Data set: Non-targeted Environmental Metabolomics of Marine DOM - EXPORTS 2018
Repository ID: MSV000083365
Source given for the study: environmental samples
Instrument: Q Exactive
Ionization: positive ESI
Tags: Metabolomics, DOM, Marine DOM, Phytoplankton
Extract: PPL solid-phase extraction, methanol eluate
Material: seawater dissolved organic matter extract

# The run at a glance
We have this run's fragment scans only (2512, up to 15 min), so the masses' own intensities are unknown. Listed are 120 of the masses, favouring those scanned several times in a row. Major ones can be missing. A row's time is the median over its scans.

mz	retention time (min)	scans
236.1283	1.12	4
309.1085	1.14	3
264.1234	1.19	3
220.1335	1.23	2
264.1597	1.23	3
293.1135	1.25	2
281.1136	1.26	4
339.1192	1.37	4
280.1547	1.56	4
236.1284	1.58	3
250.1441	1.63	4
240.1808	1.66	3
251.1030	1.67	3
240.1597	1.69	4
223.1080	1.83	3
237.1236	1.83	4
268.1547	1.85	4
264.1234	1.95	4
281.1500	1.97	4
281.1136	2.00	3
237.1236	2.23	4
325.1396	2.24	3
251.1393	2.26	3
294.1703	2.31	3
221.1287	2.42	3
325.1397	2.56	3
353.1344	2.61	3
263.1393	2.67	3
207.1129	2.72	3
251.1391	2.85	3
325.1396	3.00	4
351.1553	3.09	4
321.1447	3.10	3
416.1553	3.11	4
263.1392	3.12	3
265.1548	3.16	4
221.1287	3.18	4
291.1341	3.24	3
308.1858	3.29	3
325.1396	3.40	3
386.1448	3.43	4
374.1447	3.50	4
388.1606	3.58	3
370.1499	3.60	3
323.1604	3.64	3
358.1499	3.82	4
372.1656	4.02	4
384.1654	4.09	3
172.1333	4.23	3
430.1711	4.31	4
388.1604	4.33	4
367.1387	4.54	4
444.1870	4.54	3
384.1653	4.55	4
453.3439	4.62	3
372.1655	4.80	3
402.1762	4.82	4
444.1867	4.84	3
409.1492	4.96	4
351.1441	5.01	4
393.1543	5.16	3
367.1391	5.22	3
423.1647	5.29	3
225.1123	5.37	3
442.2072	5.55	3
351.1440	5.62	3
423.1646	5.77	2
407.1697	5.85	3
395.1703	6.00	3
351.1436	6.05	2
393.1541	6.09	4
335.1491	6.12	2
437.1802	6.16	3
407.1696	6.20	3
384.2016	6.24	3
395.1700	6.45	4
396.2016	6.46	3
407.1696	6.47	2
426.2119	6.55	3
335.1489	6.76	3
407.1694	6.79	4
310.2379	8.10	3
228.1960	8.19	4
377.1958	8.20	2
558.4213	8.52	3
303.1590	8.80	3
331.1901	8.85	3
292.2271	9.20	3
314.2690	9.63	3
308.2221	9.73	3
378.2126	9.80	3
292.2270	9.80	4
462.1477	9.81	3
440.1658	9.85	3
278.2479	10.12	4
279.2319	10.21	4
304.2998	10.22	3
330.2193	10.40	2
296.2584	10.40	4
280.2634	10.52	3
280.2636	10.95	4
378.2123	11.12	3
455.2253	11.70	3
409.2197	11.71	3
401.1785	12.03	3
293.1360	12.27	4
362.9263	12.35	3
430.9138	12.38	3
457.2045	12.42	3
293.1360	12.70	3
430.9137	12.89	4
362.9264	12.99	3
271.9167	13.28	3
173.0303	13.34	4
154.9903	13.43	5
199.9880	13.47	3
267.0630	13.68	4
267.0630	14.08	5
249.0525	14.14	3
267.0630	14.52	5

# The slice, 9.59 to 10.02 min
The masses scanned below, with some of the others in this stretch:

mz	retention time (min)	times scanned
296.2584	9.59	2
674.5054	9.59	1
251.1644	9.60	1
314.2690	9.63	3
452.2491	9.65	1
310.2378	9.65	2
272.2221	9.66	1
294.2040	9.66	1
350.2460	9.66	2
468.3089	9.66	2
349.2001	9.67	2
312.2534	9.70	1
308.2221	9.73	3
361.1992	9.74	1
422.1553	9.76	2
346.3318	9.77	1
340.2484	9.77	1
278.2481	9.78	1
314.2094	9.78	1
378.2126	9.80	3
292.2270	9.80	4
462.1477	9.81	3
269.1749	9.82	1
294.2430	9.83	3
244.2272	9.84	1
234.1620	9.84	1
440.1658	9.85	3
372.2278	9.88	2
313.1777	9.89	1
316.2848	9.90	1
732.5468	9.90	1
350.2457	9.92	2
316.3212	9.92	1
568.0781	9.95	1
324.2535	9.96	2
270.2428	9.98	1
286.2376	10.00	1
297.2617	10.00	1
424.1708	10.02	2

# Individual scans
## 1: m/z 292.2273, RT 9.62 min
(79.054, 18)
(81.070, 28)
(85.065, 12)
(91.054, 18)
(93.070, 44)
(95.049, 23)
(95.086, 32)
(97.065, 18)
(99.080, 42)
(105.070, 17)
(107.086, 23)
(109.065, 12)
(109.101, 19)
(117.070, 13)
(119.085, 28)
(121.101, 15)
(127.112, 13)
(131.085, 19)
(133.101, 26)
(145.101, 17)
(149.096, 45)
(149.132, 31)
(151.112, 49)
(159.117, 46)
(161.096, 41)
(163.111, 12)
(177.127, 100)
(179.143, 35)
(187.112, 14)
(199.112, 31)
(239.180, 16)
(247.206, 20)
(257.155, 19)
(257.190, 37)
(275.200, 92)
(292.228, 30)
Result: Ion formula probably C18H30NO2+.
Annotated peaks:
- 292.228 C18H30NO2+ precursor
- 275.200 C18H27O2+ (loss of NH3)
- 257.190 C18H25O+ (loss of H2O + NH3)
- 247.206 C17H27O+ (loss of CH3NO)
- 239.180 C18H23+ (loss of 2 H2O + NH3)
- 179.143 C12H19O+
- 177.127 C12H17O+
- 163.111 C11H15O+
- 161.096 C11H13O+
- 159.117 C12H15+
- 151.112 C10H15O+
- 149.132 C11H17+
- 149.096 C10H13O+
- 145.101 C11H13+
- 133.101 C10H13+
- 131.085 C10H11+
- 127.112 C8H15O+
- 121.101 C9H13+
- 119.085 C9H11+
- 117.070 C9H9+
- 109.101 C8H13+
- 109.065 C7H9O+
- 107.086 C8H11+
- 105.070 C8H9+
- 99.080 C6H11O+
- 97.065 C6H9O+
- 95.086 C7H11+
- 95.049 C6H7O+
- 93.070 C7H9+
- 91.054 C7H7+
- 85.065 C5H9O+
- 81.070 C6H9+
- 79.054 C6H7+

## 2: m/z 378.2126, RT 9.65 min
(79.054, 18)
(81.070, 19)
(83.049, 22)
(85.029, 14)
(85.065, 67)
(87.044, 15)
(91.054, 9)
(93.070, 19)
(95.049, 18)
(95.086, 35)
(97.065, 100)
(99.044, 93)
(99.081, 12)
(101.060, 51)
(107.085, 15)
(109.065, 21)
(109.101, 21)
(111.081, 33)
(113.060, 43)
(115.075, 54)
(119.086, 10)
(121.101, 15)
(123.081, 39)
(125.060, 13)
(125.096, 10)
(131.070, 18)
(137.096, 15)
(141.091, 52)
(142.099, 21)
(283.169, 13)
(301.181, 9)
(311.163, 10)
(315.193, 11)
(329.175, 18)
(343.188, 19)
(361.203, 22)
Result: C17H32NO8+; most likely C17H28O8 as [M+NH4]+. No structure assigned.
Structure candidates for C17H28O8 [M+NH4]+, most likely first:
- 0.22 C(OCC(COCC1CO1)(COCC1CO1)COCC1CO1)C1CO1
- 0.78 something else
Annotated peaks:
- 141.091 C8H13O2+
- 137.096 C9H13O+
- 131.070 C6H11O3+
- 125.096 C8H13O+
- 125.060 C7H9O2+
- 121.101 C9H13+
- 119.086 C9H11+
- 115.075 C6H11O2+
- 113.060 C6H9O2+
- 111.081 C7H11O+
- 109.101 C8H13+
- 109.065 C7H9O+
- 107.085 C8H11+
- 101.060 C5H9O2+
- 99.081 C6H11O+
- 99.044 C5H7O2+
- 97.065 C6H9O+
- 95.086 C7H11+
- 95.049 C6H7O+
- 93.070 C7H9+
- 91.054 C7H7+
- 87.044 C4H7O2+
- 85.065 C5H9O+
- 85.029 C4H5O2+
- 83.049 C5H7O+
- 81.070 C6H9+
- 79.054 C6H7+

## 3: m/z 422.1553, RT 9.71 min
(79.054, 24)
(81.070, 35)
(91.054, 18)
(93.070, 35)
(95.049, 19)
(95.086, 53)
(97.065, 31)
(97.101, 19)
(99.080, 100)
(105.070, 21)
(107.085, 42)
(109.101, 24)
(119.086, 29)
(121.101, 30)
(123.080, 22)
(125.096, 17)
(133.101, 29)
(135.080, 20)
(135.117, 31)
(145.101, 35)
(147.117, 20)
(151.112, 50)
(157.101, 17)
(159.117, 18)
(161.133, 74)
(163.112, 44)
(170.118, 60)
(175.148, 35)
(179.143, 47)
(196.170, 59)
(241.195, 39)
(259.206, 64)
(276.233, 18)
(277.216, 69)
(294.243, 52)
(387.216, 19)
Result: Low-mass fragments fit 170.118 C9H16NO2+, 163.112 C11H15O+, 161.133 C12H17+, 159.117 C12H15+, 157.101 C12H13+, 151.112 C10H15O+, 147.117 C11H15+, 145.101 C11H13+, 135.117 C10H15+, 135.080 C9H11O+, 133.101 C10H13+, 125.096 C8H13O+, 121.101 C9H13+, 119.086 C9H11+, 109.101 C8H13+, 107.085 C8H11+, 105.070 C8H9+, 99.080 C6H11O+, 97.101 C7H13+, 97.065 C6H9O+, 95.086 C7H11+, 95.049 C6H7O+, 93.070 C7H9+, 91.054 C7H7+, 81.070 C6H9+, 79.054 C6H7+. Ranked ion formulas (unconfirmed): C21H29NO4PS+ 0.09. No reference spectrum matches.

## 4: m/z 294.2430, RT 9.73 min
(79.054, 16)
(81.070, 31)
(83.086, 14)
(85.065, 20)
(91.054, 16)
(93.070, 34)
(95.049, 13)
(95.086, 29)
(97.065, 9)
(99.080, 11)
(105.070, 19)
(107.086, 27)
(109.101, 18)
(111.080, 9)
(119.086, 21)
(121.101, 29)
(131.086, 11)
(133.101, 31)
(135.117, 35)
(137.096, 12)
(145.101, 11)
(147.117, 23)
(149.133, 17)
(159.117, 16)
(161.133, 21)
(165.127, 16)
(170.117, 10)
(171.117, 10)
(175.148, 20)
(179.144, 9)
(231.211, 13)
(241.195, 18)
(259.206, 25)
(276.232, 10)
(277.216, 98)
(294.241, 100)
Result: Composition C18H32NO2+; not identified further.
Annotated peaks:
- 294.241 C18H32NO2+ precursor
- 277.216 C18H29O2+ (loss of NH3)
- 276.232 C18H30NO+ (loss of H2O)
- 259.206 C18H27O+ (loss of H2O + NH3)
- 241.195 C18H25+ (loss of 2 H2O + NH3)
- 231.211 C17H27+ (loss of CH5NO2)
- 179.144 C12H19O+
- 175.148 C13H19+
- 170.117 C9H16NO2+
- 165.127 C11H17O+
- 161.133 C12H17+
- 159.117 C12H15+
- 149.133 C11H17+
- 147.117 C11H15+
- 145.101 C11H13+
- 137.096 C9H13O+
- 135.117 C10H15+
- 133.101 C10H13+
- 131.086 C10H11+
- 121.101 C9H13+
- 119.086 C9H11+
- 111.080 C7H11O+
- 109.101 C8H13+
- 107.086 C8H11+
- 105.070 C8H9+
- 99.080 C6H11O+
- 97.065 C6H9O+
- 95.086 C7H11+
- 95.049 C6H7O+
- 93.070 C7H9+
- 91.054 C7H7+
- 85.065 C5H9O+
- 83.086 C6H11+
- 81.070 C6H9+
- 79.054 C6H7+

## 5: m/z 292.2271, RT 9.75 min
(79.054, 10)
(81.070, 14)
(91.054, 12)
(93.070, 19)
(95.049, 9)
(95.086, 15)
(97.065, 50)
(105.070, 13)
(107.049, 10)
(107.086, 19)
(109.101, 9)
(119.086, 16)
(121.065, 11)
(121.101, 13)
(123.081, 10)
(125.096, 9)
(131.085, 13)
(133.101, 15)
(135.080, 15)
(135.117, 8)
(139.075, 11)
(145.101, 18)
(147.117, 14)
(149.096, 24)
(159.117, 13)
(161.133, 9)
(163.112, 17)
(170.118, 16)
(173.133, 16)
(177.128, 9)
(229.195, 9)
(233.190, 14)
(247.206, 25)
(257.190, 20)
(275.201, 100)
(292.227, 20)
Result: Composition C18H30NO2+; not identified further.
Annotated peaks:
- 292.227 C18H30NO2+ precursor
- 275.201 C18H27O2+ (loss of NH3)
- 257.190 C18H25O+ (loss of H2O + NH3)
- 247.206 C17H27O+ (loss of CH3NO)
- 233.190 C16H25O+ (loss of C2H5NO)
- 229.195 C17H25+ (loss of CH5NO2)
- 177.128 C12H17O+
- 173.133 C13H17+
- 170.118 C9H16NO2+
- 163.112 C11H15O+
- 161.133 C12H17+
- 159.117 C12H15+
- 149.096 C10H13O+
- 147.117 C11H15+
- 145.101 C11H13+
- 139.075 C8H11O2+
- 135.117 C10H15+
- 135.080 C9H11O+
- 133.101 C10H13+
- 131.085 C10H11+
- 125.096 C8H13O+
- 121.101 C9H13+
- 121.065 C8H9O+
- 119.086 C9H11+
- 109.101 C8H13+
- 107.086 C8H11+
- 107.049 C7H7O+
- 105.070 C8H9+
- 97.065 C6H9O+
- 95.086 C7H11+
- 95.049 C6H7O+
- 93.070 C7H9+
- 91.054 C7H7+
- 81.070 C6H9+
- 79.054 C6H7+

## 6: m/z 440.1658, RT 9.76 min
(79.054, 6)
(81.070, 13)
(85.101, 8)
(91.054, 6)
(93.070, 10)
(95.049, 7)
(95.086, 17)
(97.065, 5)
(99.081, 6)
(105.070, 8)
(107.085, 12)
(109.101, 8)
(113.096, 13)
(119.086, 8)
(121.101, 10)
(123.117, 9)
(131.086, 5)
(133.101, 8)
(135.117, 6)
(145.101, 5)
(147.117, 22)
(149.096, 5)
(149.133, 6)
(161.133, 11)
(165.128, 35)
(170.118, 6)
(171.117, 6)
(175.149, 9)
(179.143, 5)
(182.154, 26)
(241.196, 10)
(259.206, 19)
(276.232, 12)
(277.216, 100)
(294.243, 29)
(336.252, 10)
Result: Ion formula probably C22H31ClNO4S+.
Structure candidates for C22H30ClNO4S [M+H]+, most likely first:
- 0.11 Cc1cc(Cl)ccc1S(=O)(=O)NCC1C2CCC(CC2)C1C=CCCCC(=O)O
- 0.89 something else
Annotated peaks:
- 277.216 C18H29O2+
- 276.232 C18H30NO+
- 259.206 C18H27O+
- 241.196 C18H25+
- 182.154 C11H20NO+
- 179.143 C12H19O+
- 175.149 C13H19+
- 171.117 C13H15+
- 170.118 C9H16NO2+
- 165.128 C11H17O+
- 161.133 C12H17+
- 149.133 C11H17+
- 149.096 C10H13O+
- 147.117 C11H15+
- 145.101 C11H13+
- 135.117 C10H15+
- 133.101 C10H13+
- 131.086 C10H11+
- 123.117 C9H15+
- 121.101 C9H13+
- 119.086 C9H11+
- 113.096 C7H13O+
- 109.101 C8H13+
- 107.085 C8H11+
- 105.070 C8H9+
- 99.081 C6H11O+
- 97.065 C6H9O+
- 95.086 C7H11+
- 95.049 C6H7O+
- 93.070 C7H9+
- 91.054 C7H7+
- 85.101 C6H13+
- 81.070 C6H9+
- 79.054 C6H7+

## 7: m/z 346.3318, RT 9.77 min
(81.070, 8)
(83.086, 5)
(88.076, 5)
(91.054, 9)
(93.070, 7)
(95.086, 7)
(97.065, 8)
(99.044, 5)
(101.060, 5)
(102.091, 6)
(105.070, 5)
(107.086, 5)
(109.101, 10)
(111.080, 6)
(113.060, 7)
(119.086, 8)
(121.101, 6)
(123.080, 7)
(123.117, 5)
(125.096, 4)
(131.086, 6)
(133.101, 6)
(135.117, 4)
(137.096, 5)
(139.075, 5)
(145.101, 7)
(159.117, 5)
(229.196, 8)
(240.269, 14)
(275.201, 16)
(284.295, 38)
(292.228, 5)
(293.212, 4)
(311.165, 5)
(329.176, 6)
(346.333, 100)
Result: Low-mass fragments fit 145.101 C11H13+, 139.075 C8H11O2+, 137.096 C9H13O+, 135.117 C10H15+, 133.101 C10H13+, 131.086 C10H11+, 125.096 C8H13O+, 123.117 C9H15+, 121.101 C9H13+, 119.086 C9H11+, 113.060 C6H9O2+, 111.080 C7H11O+, 109.101 C8H13+, 107.086 C8H11+, 105.070 C8H9+, 102.091 C5H12NO+, 101.060 C5H9O2+, 99.044 C5H7O2+, 97.065 C6H9O+, 95.086 C7H11+, 93.070 C7H9+, 91.054 C7H7+, 88.076 C4H10NO+, 83.086 C6H11+, 81.070 C6H9+. No confident formula. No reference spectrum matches.

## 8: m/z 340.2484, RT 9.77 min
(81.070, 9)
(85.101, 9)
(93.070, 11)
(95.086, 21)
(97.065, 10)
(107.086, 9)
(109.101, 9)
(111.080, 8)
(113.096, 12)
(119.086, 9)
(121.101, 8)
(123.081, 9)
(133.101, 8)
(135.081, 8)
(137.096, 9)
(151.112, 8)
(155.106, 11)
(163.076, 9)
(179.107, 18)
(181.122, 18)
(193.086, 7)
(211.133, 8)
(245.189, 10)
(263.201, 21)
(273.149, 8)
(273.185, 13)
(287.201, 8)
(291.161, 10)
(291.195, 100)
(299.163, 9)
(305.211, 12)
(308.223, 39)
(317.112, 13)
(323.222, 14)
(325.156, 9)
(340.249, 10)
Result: Composition C19H34NO4+; not identified further.
Annotated peaks:
- 340.249 C19H34NO4+ precursor
- 323.222 C19H31O4+ (loss of NH3)
- 308.223 C18H30NO3+ (loss of CH4O)
- 305.211 C19H29O3+ (loss of H2O + NH3)
- 291.195 C18H27O3+
- 287.201 C19H27O2+ (loss of 2 H2O + NH3)
- 273.185 C18H25O2+
- 263.201 C17H27O2+ (loss of C2H7NO2)
- 245.189 C17H25O+
- 211.133 C12H19O3+
- 181.122 C11H17O2+
- 179.107 C11H15O2+
- 163.076 C10H11O2+
- 155.106 C9H15O2+
- 151.112 C10H15O+
- 137.096 C9H13O+
- 135.081 C9H11O+
- 133.101 C10H13+
- 121.101 C9H13+
- 119.086 C9H11+
- 113.096 C7H13O+
- 111.080 C7H11O+
- 109.101 C8H13+
- 107.086 C8H11+
- 97.065 C6H9O+
- 95.086 C7H11+
- 93.070 C7H9+
- 85.101 C6H13+
- 81.070 C6H9+

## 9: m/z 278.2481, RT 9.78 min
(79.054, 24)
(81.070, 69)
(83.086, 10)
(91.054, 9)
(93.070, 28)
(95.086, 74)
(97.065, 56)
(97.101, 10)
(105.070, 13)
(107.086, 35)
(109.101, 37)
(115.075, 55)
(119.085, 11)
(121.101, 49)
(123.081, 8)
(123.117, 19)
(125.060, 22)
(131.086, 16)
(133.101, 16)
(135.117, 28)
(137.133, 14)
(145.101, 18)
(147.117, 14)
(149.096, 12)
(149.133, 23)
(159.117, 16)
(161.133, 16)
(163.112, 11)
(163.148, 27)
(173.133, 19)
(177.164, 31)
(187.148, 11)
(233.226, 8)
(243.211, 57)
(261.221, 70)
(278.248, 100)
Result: Composition C18H32NO+; not identified further.
Annotated peaks:
- 278.248 C18H32NO+ precursor
- 261.221 C18H29O+ (loss of NH3)
- 243.211 C18H27+ (loss of H2O + NH3)
- 233.226 C17H29+ (loss of CH3NO)
- 177.164 C13H21+
- 163.148 C12H19+
- 163.112 C11H15O+
- 161.133 C12H17+
- 149.133 C11H17+
- 149.096 C10H13O+
- 147.117 C11H15+
- 145.101 C11H13+
- 137.133 C10H17+
- 135.117 C10H15+
- 133.101 C10H13+
- 131.086 C10H11+
- 123.117 C9H15+
- 121.101 C9H13+
- 119.085 C9H11+
- 109.101 C8H13+
- 107.086 C8H11+
- 105.070 C8H9+
- 97.101 C7H13+
- 97.065 C6H9O+
- 95.086 C7H11+
- 93.070 C7H9+
- 91.054 C7H7+
- 83.086 C6H11+
- 81.070 C6H9+
- 79.054 C6H7+

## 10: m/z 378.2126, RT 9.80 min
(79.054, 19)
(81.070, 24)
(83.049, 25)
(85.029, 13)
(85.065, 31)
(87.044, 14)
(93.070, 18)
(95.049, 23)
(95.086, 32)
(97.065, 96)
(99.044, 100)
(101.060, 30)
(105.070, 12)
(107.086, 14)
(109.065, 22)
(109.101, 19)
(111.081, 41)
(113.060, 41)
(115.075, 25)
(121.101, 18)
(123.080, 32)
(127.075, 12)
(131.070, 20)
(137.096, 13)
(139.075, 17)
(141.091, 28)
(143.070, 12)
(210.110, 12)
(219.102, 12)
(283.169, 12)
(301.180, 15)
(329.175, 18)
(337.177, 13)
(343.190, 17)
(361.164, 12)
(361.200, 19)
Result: Composition C17H32NO8+; not identified further.
Structure candidates for C17H28O8 [M+NH4]+, most likely first:
- 0.25 C(OCC(COCC1CO1)(COCC1CO1)COCC1CO1)C1CO1
- 0.75 something else
Annotated peaks:
- 143.070 C7H11O3+
- 141.091 C8H13O2+
- 139.075 C8H11O2+
- 137.096 C9H13O+
- 131.070 C6H11O3+
- 127.075 C7H11O2+
- 121.101 C9H13+
- 115.075 C6H11O2+
- 113.060 C6H9O2+
- 111.081 C7H11O+
- 109.101 C8H13+
- 109.065 C7H9O+
- 107.086 C8H11+
- 105.070 C8H9+
- 101.060 C5H9O2+
- 99.044 C5H7O2+
- 97.065 C6H9O+
- 95.086 C7H11+
- 95.049 C6H7O+
- 93.070 C7H9+
- 87.044 C4H7O2+
- 85.065 C5H9O+
- 85.029 C4H5O2+
- 83.049 C5H7O+
- 81.070 C6H9+
- 79.054 C6H7+

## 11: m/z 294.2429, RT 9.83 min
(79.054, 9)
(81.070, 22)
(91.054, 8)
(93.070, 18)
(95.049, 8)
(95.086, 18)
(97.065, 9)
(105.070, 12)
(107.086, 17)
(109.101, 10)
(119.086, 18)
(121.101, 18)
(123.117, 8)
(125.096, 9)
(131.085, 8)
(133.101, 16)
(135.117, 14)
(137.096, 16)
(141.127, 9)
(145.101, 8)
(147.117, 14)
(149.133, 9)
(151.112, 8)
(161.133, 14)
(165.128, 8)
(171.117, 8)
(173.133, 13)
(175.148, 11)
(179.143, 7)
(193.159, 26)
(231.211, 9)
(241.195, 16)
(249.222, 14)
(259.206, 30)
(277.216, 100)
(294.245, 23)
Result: Composition C18H32NO2+; not identified further.
Annotated peaks:
- 294.245 C18H32NO2+ precursor
- 277.216 C18H29O2+ (loss of NH3)
- 259.206 C18H27O+ (loss of H2O + NH3)
- 249.222 C17H29O+ (loss of CH3NO)
- 241.195 C18H25+ (loss of 2 H2O + NH3)
- 231.211 C17H27+ (loss of CH5NO2)
- 193.159 C13H21O+
- 179.143 C12H19O+
- 175.148 C13H19+
- 165.128 C11H17O+
- 161.133 C12H17+
- 151.112 C10H15O+
- 149.133 C11H17+
- 147.117 C11H15+
- 145.101 C11H13+
- 141.127 C9H17O+
- 137.096 C9H13O+
- 135.117 C10H15+
- 133.101 C10H13+
- 131.085 C10H11+
- 125.096 C8H13O+
- 123.117 C9H15+
- 121.101 C9H13+
- 119.086 C9H11+
- 109.101 C8H13+
- 107.086 C8H11+
- 105.070 C8H9+
- 97.065 C6H9O+
- 95.086 C7H11+
- 95.049 C6H7O+
- 93.070 C7H9+
- 91.054 C7H7+
- 81.070 C6H9+
- 79.054 C6H7+

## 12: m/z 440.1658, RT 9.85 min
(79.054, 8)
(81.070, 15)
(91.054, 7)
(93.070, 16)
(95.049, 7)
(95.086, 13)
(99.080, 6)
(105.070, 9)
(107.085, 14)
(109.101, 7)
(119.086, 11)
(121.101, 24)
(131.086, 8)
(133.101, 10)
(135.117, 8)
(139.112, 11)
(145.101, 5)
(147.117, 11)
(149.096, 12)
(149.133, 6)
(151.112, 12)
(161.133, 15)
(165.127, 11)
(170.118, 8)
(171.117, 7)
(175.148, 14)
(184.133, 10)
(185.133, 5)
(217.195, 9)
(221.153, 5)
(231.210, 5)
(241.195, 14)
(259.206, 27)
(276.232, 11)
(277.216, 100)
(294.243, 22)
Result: Ion formula probably C22H31ClNO4S+.
Structure candidates for C22H30ClNO4S [M+H]+, most likely first:
- 0.12 Cc1cc(Cl)ccc1S(=O)(=O)NCC1C2CCC(CC2)C1C=CCCCC(=O)O
- 0.88 something else
Annotated peaks:
- 277.216 C18H29O2+
- 276.232 C18H30NO+
- 259.206 C18H27O+
- 241.195 C18H25+
- 231.210 C17H27+
- 221.153 C14H21O2+
- 217.195 C16H25+
- 185.133 C14H17+
- 184.133 C10H18NO2+
- 175.148 C13H19+
- 171.117 C13H15+
- 170.118 C9H16NO2+
- 165.127 C11H17O+
- 161.133 C12H17+
- 151.112 C10H15O+
- 149.133 C11H17+
- 149.096 C10H13O+
- 147.117 C11H15+
- 145.101 C11H13+
- 139.112 C9H15O+
- 135.117 C10H15+
- 133.101 C10H13+
- 131.086 C10H11+
- 121.101 C9H13+
- 119.086 C9H11+
- 109.101 C8H13+
- 107.085 C8H11+
- 105.070 C8H9+
- 99.080 C6H11O+
- 95.086 C7H11+
- 95.049 C6H7O+
- 93.070 C7H9+
- 91.054 C7H7+
- 81.070 C6H9+
- 79.054 C6H7+

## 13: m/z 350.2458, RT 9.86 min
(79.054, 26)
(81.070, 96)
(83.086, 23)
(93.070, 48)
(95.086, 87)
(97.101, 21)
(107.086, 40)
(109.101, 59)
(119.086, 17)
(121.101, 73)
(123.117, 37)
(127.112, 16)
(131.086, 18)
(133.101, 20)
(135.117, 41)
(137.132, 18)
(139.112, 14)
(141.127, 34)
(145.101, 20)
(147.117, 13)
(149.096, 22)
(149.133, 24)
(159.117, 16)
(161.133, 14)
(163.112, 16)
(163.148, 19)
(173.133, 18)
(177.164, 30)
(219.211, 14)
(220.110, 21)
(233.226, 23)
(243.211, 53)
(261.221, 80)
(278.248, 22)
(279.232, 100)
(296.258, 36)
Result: Low-mass fragments fit 173.133 C13H17+, 163.148 C12H19+, 163.112 C11H15O+, 161.133 C12H17+, 159.117 C12H15+, 149.133 C11H17+, 149.096 C10H13O+, 147.117 C11H15+, 145.101 C11H13+, 141.127 C9H17O+, 139.112 C9H15O+, 137.132 C10H17+, 135.117 C10H15+, 133.101 C10H13+, 131.086 C10H11+, 127.112 C8H15O+, 123.117 C9H15+, 121.101 C9H13+, 119.086 C9H11+, 109.101 C8H13+, 107.086 C8H11+, 97.101 C7H13+, 95.086 C7H11+, 93.070 C7H9+, 83.086 C6H11+, 81.070 C6H9+, 79.054 C6H7+. No confident formula. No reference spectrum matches.

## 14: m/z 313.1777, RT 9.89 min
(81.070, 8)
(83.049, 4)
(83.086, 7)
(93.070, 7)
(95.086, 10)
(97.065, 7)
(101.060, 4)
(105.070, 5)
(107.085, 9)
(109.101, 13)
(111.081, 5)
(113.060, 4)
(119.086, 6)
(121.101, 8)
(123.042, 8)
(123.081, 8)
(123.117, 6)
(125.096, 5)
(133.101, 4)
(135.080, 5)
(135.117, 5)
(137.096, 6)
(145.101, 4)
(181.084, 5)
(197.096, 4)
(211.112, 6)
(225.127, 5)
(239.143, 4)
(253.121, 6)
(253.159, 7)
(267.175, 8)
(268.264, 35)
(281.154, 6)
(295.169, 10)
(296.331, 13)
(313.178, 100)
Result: Low-mass fragments fit 145.101 C11H13+, 137.096 C9H13O+, 135.117 C10H15+, 135.080 C9H11O+, 133.101 C10H13+, 125.096 C8H13O+, 123.117 C9H15+, 121.101 C9H13+, 119.086 C9H11+, 113.060 C6H9O2+, 111.081 C7H11O+, 109.101 C8H13+, 107.085 C8H11+, 105.070 C8H9+, 101.060 C5H9O2+, 97.065 C6H9O+, 95.086 C7H11+, 93.070 C7H9+, 83.086 C6H11+, 83.049 C5H7O+, 81.070 C6H9+. No confident formula. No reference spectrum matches.

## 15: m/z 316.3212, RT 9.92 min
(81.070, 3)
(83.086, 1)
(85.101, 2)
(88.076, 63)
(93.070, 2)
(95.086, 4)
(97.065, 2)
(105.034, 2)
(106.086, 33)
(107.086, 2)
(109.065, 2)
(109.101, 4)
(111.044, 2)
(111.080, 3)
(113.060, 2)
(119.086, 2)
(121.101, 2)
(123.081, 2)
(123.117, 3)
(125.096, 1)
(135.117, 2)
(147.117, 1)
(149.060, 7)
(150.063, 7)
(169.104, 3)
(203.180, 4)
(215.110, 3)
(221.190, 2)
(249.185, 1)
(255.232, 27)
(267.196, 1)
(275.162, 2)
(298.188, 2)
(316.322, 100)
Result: Composition C19H42NO2+; not identified further.
Annotated peaks:
- 316.322 C19H42NO2+ precursor
- 123.117 C9H15+
- 111.080 C7H11O+
- 109.101 C8H13+
- 95.086 C7H11+
- 81.070 C6H9+

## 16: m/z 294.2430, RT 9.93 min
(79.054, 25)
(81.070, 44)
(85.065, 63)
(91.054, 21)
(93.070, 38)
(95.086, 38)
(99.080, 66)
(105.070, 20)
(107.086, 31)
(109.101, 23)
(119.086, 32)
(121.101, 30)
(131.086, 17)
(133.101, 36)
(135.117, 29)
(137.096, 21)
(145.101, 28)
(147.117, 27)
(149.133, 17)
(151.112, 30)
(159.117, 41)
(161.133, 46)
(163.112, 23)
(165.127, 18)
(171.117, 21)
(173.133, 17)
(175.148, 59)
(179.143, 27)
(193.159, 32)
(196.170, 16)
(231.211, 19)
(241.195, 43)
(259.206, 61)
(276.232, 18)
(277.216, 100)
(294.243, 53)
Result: Composition C18H32NO2+; not identified further.
Annotated peaks:
- 294.243 C18H32NO2+ precursor
- 277.216 C18H29O2+ (loss of NH3)
- 276.232 C18H30NO+ (loss of H2O)
- 259.206 C18H27O+ (loss of H2O + NH3)
- 241.195 C18H25+ (loss of 2 H2O + NH3)
- 231.211 C17H27+ (loss of CH5NO2)
- 196.170 C12H22NO+ (loss of C6H10O)
- 193.159 C13H21O+
- 179.143 C12H19O+
- 175.148 C13H19+
- 165.127 C11H17O+
- 163.112 C11H15O+
- 161.133 C12H17+
- 159.117 C12H15+
- 151.112 C10H15O+
- 149.133 C11H17+
- 147.117 C11H15+
- 145.101 C11H13+
- 137.096 C9H13O+
- 135.117 C10H15+
- 133.101 C10H13+
- 131.086 C10H11+
- 121.101 C9H13+
- 119.086 C9H11+
- 109.101 C8H13+
- 107.086 C8H11+
- 105.070 C8H9+
- 99.080 C6H11O+
- 95.086 C7H11+
- 93.070 C7H9+
- 91.054 C7H7+
- 85.065 C5H9O+
- 81.070 C6H9+
- 79.054 C6H7+

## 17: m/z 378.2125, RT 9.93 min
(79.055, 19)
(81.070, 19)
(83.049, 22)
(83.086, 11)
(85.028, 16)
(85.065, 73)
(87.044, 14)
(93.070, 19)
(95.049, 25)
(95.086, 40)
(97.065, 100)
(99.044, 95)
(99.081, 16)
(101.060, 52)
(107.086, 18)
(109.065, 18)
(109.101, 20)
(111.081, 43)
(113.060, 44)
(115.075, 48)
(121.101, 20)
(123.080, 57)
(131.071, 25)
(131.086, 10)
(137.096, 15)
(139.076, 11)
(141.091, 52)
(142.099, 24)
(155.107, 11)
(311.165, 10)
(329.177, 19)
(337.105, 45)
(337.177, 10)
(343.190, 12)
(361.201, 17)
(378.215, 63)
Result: Ranked ion formulas (unconfirmed): C17H32NO8+ 0.80. If C17H32NO8+: fragment formulas: 155.107 C9H15O2+, 141.091 C8H13O2+, 139.076 C8H11O2+, 137.096 C9H13O+, 131.086 C10H11+, 131.071 C6H11O3+, 121.101 C9H13+, 115.075 C6H11O2+, 113.060 C6H9O2+, 111.081 C7H11O+, 109.101 C8H13+, 109.065 C7H9O+, 107.086 C8H11+, 101.060 C5H9O2+, 99.081 C6H11O+, 99.044 C5H7O2+, 97.065 C6H9O+, 95.086 C7H11+, 95.049 C6H7O+, 93.070 C7H9+, 87.044 C4H7O2+, 85.065 C5H9O+, 85.028 C4H5O2+, 83.086 C6H11+, 83.049 C5H7O+, 81.070 C6H9+, 79.055 C6H7+. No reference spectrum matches.

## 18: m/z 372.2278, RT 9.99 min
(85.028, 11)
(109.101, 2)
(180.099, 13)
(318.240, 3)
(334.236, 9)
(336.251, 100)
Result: Precursor loses HCl to 336.251. Low-mass fragments fit 85.028 C4H5O2+. No confident formula. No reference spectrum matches.

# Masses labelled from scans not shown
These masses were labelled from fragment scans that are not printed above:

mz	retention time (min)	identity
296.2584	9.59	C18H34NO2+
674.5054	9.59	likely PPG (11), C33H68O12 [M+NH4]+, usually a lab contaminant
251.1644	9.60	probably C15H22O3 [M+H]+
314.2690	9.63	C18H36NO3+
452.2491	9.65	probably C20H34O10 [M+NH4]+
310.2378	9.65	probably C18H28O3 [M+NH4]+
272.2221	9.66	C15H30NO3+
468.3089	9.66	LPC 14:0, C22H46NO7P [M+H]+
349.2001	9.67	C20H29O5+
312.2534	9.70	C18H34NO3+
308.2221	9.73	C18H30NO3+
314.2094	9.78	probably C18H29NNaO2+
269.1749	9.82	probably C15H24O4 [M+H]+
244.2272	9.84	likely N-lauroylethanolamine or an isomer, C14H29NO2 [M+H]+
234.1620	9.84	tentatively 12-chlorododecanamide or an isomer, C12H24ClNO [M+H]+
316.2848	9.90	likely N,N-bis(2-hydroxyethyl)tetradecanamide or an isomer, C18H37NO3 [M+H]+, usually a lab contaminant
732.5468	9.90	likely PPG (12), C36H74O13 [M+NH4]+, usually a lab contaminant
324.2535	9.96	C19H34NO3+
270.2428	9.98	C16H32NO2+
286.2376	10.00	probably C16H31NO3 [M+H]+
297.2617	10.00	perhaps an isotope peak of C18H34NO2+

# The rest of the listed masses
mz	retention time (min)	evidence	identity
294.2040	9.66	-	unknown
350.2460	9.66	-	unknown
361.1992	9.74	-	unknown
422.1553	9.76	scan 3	unknown
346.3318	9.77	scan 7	unknown
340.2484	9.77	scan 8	C19H34NO4+
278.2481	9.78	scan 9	C18H32NO+
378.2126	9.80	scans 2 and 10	probably C17H28O8 [M+NH4]+
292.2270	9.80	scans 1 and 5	tentatively C18H30NO2+
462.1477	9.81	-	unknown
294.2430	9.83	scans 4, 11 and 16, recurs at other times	C18H32NO2+ (perhaps background, or a peak's tail)
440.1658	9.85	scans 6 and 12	tentatively C22H31ClNO4S+
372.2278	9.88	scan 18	unknown
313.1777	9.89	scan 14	unknown
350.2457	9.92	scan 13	unknown
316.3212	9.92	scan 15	C19H42NO2+
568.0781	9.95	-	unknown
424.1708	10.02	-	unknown